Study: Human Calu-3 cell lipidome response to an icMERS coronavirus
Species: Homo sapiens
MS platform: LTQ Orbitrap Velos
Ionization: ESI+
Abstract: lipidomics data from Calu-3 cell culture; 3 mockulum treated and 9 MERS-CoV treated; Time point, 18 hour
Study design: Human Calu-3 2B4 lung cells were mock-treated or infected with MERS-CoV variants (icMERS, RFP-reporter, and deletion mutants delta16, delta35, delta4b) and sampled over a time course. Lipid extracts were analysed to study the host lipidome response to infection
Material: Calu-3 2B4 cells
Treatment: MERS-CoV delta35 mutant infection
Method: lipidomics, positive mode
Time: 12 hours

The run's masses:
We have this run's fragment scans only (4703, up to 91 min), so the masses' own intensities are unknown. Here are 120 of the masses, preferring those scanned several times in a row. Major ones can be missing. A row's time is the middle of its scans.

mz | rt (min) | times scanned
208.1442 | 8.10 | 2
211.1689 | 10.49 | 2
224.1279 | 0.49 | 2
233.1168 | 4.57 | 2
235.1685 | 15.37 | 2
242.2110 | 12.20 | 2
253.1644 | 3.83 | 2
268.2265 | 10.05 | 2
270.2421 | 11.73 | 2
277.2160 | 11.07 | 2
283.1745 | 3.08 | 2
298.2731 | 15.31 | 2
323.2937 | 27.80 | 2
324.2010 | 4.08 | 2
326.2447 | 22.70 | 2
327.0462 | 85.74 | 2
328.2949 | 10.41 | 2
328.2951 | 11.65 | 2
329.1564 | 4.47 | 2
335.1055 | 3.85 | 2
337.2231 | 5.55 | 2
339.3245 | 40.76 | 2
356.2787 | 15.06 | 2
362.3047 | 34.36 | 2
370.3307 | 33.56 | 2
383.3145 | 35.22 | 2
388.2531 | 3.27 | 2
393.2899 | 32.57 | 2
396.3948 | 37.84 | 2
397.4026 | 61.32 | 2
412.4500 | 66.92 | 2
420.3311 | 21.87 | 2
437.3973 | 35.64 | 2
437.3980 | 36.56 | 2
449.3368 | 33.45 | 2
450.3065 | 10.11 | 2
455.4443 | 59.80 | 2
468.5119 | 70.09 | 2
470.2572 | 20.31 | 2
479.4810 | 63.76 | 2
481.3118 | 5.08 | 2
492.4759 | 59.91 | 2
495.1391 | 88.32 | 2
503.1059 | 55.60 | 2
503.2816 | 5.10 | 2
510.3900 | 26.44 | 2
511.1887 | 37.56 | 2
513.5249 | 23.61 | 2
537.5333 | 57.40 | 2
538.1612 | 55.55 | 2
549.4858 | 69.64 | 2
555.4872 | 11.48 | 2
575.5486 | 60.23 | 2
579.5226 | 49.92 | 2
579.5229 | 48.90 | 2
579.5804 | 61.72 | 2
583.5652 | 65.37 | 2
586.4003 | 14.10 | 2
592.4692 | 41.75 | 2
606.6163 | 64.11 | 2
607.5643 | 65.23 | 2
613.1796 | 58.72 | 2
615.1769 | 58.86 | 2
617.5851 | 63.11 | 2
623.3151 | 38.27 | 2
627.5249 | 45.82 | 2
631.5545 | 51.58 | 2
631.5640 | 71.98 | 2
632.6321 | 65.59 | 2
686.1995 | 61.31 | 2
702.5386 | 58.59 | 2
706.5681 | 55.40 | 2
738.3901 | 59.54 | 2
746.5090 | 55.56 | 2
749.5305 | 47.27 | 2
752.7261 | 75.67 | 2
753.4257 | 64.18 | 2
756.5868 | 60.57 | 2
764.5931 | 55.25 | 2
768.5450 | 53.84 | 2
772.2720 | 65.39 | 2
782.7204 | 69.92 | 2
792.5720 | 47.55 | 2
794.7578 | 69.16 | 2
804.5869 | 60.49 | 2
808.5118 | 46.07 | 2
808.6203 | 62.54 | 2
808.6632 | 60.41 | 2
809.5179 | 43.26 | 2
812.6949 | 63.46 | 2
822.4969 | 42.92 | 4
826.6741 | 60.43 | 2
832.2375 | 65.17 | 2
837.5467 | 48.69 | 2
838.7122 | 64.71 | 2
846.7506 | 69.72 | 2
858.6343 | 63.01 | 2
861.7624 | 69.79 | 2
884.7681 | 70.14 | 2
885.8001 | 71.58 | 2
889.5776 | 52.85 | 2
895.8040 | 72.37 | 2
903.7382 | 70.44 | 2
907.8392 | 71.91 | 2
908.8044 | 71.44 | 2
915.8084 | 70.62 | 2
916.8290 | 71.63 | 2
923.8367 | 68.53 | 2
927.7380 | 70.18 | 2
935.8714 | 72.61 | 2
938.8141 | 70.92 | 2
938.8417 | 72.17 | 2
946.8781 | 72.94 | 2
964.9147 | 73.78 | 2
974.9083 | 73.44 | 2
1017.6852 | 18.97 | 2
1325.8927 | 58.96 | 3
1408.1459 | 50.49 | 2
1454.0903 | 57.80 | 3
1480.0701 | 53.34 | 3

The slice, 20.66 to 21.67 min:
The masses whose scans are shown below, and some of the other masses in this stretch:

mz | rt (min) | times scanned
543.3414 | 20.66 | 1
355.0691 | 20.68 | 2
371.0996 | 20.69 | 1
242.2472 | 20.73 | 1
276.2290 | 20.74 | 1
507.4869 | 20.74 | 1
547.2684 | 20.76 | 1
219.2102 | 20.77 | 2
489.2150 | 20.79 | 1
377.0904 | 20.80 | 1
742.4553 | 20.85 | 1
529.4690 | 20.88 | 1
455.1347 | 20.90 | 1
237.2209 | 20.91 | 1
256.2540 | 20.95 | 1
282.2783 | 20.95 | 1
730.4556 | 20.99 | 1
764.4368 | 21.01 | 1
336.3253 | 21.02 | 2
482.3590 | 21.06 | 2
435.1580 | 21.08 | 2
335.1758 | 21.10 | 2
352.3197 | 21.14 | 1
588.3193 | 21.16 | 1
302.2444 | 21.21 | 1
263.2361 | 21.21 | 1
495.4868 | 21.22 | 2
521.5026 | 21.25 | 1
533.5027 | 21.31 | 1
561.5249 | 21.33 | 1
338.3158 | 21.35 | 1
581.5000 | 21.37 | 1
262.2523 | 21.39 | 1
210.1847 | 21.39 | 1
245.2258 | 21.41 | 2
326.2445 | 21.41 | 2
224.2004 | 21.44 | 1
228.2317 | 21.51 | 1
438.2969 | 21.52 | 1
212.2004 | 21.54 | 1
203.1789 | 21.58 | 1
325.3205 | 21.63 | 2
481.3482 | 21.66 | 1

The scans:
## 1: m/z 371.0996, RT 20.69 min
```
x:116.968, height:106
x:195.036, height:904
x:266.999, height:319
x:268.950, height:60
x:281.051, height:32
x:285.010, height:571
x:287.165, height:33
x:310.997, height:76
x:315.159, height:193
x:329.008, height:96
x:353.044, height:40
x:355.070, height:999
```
Reads as siloxane background ion.

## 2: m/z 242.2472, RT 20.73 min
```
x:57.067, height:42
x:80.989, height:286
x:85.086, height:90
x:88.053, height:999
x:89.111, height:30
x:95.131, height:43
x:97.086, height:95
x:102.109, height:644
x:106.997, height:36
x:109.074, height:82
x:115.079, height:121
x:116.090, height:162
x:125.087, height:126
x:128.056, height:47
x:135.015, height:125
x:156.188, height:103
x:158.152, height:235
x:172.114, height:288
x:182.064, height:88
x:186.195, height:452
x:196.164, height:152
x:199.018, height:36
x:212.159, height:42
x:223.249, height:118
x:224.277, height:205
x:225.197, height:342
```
Best ion formula, uncertain: C15H32NO+. This scan alone may not settle the call. Much of the strong signal is not assigned to this ion.

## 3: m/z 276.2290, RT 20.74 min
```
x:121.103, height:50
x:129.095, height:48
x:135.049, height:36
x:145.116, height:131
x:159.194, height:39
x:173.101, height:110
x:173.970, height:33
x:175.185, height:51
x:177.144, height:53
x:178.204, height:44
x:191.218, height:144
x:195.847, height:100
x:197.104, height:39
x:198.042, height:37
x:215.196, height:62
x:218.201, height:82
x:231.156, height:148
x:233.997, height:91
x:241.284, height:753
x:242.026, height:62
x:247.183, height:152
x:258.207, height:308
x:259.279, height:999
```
The ion is C16H31NNaO+. This ion alone may not settle the call. Much of the strong signal is not assigned to this ion.

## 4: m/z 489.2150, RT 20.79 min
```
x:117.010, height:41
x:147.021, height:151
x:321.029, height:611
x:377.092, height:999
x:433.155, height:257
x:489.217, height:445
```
Neutral losses: C4H8 to 433.155. Tentative formulas, best first: C28H35NaO4P+ 0.23.

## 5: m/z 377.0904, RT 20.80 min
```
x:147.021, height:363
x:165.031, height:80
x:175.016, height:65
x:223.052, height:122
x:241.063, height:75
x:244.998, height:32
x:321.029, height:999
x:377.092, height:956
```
Reads as metal adduct ion.

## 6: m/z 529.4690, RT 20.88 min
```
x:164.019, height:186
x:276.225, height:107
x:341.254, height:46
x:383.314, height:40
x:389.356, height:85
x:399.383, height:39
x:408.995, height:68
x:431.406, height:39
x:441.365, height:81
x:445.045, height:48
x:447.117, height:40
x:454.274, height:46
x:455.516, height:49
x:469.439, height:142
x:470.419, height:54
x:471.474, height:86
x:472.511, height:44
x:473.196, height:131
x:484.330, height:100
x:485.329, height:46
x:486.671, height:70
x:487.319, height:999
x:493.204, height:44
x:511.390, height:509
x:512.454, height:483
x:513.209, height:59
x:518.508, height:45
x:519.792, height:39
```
Best ion formula, uncertain: C32H62N2NaO2+. This ion alone may not settle the call. Much of the strong signal is not assigned to this ion.

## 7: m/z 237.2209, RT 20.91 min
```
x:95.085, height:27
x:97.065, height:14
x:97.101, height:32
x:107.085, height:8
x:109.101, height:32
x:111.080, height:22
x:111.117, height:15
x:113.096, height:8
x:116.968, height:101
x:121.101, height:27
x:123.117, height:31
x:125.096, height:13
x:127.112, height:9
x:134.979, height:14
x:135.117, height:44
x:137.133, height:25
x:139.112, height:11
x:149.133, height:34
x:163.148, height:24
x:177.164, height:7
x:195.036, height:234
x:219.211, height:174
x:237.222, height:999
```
Neutral losses: H2O to 219.211. The ion is C16H29O+.

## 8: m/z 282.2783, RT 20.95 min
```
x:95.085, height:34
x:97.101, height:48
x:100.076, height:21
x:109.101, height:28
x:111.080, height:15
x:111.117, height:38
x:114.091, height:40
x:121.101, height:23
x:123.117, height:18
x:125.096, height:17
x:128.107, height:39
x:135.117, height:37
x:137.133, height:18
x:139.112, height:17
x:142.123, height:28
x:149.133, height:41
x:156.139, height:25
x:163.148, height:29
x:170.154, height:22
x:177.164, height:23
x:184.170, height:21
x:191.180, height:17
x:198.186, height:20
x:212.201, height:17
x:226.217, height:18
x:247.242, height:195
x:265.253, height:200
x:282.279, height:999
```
Neutral losses: NH3 to 265.253, H2O + NH3 to 247.242. Tentatively the lipid FA 18:1 amide (C18H35NO, [M+H]+).

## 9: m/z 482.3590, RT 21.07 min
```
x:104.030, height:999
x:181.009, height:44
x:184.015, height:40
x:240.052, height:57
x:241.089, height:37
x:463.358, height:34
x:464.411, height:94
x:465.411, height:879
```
The ion is C24H53NO6P+. This scan alone may not settle the call.

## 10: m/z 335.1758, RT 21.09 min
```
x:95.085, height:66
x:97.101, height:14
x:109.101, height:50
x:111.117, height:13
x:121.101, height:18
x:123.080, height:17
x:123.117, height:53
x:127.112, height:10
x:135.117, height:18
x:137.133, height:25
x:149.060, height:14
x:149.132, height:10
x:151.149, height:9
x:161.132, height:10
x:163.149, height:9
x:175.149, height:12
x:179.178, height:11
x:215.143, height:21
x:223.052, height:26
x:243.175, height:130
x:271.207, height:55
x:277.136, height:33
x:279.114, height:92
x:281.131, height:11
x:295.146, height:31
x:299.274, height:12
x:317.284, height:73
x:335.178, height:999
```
Neutral losses: C4H8 to 279.114. By mass alone: 137.133 C10H17+, 135.117 C10H15+, 123.117 C9H15+, 109.101 C8H13+, 95.085 C7H11+.

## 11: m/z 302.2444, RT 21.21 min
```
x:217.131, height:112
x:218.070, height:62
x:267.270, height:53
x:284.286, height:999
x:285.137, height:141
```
The ion is C18H33NNaO+. This ion alone may not settle the call.

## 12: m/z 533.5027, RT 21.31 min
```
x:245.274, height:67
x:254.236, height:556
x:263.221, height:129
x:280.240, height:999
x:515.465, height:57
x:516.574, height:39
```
Tentative formulas, best first: C34H65N2O2+ 0.60. If right, neutral C34H64N2O2, [M+H]+.

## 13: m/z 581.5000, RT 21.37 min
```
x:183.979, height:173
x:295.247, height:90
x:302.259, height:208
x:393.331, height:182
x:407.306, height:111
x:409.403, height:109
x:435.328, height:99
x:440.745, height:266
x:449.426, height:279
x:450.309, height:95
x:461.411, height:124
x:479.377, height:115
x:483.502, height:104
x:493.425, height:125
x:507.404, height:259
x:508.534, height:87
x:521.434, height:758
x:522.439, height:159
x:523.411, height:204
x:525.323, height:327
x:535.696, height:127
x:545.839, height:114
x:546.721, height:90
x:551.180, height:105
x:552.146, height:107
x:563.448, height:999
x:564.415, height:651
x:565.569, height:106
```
Best ion formula, uncertain: C36H66N2NaO2+. This ion alone may not settle the call.

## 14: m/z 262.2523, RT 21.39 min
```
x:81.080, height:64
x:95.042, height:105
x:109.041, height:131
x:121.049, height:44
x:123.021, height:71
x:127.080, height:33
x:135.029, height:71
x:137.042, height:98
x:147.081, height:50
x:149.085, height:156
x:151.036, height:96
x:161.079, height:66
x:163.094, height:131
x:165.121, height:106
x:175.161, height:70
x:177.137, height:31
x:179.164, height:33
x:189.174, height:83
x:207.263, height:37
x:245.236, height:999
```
Best ion formula, uncertain: C18H32N+. This scan alone may not settle the call. Much of the strong signal is not assigned to this ion.

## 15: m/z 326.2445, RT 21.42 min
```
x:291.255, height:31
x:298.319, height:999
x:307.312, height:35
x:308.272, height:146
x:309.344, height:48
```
Best ion formula, uncertain: C20H33NNaO+. This ion alone may not settle the call. Much of the strong signal is not assigned to this ion.

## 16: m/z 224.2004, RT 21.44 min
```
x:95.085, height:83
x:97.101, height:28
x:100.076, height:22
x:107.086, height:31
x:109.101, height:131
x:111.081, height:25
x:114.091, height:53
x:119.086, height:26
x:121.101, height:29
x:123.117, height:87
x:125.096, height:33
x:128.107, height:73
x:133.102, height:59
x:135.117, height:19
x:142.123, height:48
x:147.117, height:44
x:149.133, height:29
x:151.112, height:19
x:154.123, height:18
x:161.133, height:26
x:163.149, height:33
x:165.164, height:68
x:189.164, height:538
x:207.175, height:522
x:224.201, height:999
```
Neutral losses: NH3 to 207.175, H2O + NH3 to 189.164. Tentatively the lipid FA 14:2 amide (C14H25NO, [M+H]+).

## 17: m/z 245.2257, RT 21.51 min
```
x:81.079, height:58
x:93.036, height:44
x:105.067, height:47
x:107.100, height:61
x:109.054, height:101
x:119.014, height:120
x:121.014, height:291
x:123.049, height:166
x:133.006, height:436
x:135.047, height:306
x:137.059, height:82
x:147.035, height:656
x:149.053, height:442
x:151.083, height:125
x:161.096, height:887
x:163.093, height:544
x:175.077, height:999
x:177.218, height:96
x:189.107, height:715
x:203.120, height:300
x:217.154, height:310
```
Best ion formula, uncertain: C18H29+. This ion alone may not settle the call. Much of the strong signal is not assigned to this ion.

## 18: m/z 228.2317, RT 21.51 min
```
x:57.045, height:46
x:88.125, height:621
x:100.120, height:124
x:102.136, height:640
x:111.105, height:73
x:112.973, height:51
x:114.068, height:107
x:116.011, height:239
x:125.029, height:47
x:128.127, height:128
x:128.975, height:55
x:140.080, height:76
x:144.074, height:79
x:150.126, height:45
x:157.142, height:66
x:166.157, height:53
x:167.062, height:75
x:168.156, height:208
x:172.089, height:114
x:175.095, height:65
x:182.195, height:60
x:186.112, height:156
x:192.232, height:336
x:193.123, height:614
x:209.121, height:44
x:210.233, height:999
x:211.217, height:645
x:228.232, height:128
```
Best ion formula, uncertain: C14H30NO+. This scan alone may not settle the call. Much of the strong signal is not assigned to this ion.

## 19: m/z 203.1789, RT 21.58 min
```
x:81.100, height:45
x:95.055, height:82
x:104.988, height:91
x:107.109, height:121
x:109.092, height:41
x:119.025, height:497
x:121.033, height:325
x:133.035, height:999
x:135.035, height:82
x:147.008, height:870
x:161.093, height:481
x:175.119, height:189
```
The ion is C15H23+. This scan alone may not settle the call. Much of the strong signal is not assigned to this ion.

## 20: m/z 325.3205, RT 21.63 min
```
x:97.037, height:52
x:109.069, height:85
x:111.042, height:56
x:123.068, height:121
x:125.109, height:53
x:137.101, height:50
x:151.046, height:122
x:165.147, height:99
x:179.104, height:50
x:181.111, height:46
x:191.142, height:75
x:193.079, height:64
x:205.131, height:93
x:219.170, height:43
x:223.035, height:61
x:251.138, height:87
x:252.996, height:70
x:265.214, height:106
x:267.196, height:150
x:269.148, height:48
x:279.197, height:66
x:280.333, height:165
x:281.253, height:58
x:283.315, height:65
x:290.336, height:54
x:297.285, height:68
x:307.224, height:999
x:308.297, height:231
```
Best ion formula, uncertain: C20H41N2O+. This scan alone may not settle the call.

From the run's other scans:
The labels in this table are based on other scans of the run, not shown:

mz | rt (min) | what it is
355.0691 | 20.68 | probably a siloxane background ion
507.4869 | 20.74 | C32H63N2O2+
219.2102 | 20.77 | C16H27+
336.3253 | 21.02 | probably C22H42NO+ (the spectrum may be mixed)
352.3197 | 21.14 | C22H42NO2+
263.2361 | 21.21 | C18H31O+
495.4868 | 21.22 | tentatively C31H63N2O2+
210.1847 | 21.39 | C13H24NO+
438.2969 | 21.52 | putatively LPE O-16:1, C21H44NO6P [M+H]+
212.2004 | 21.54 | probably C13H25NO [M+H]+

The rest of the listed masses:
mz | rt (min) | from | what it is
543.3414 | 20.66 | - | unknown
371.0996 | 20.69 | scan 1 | probably a siloxane background ion
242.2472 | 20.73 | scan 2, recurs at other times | tentatively C15H32NO+ (the spectrum may be mixed) (perhaps background, or a peak's tail)
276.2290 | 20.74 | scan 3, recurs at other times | probably C16H31NNaO+ (the spectrum may be mixed) (perhaps background, or a peak's tail)
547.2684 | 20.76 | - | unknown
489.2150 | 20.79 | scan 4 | unknown
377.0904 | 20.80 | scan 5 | probably a metal adduct ion
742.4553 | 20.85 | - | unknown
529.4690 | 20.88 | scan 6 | tentatively C32H62N2NaO2+ (the spectrum may be mixed)
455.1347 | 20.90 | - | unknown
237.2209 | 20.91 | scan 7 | C16H29O+
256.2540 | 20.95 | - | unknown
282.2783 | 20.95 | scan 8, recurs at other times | tentatively FA 18:1 amide, C18H35NO [M+H]+, usually a lab contaminant (perhaps background, or a peak's tail)
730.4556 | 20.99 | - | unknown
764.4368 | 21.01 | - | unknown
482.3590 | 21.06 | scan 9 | probably C24H53NO6P+
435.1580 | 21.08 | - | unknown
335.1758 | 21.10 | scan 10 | unknown
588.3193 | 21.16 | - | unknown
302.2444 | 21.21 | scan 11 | probably C18H33NNaO+
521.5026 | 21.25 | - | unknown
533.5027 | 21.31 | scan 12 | unknown
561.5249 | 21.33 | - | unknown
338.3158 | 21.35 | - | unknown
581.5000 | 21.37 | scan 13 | tentatively C36H66N2NaO2+
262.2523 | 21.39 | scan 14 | tentatively C18H32N+ (the spectrum may be mixed)
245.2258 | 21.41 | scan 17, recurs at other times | tentatively C18H29+ (the spectrum may be mixed) (perhaps background, or a peak's tail)
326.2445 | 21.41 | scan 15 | tentatively C20H33NNaO+ (the spectrum may be mixed)
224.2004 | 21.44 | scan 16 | tentatively FA 14:2 amide, C14H25NO [M+H]+
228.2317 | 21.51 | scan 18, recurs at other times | tentatively C14H30NO+ (the spectrum may be mixed) (perhaps background, or a peak's tail)
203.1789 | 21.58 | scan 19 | probably C15H23+ (the spectrum may be mixed)
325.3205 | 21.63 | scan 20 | tentatively C20H41N2O+
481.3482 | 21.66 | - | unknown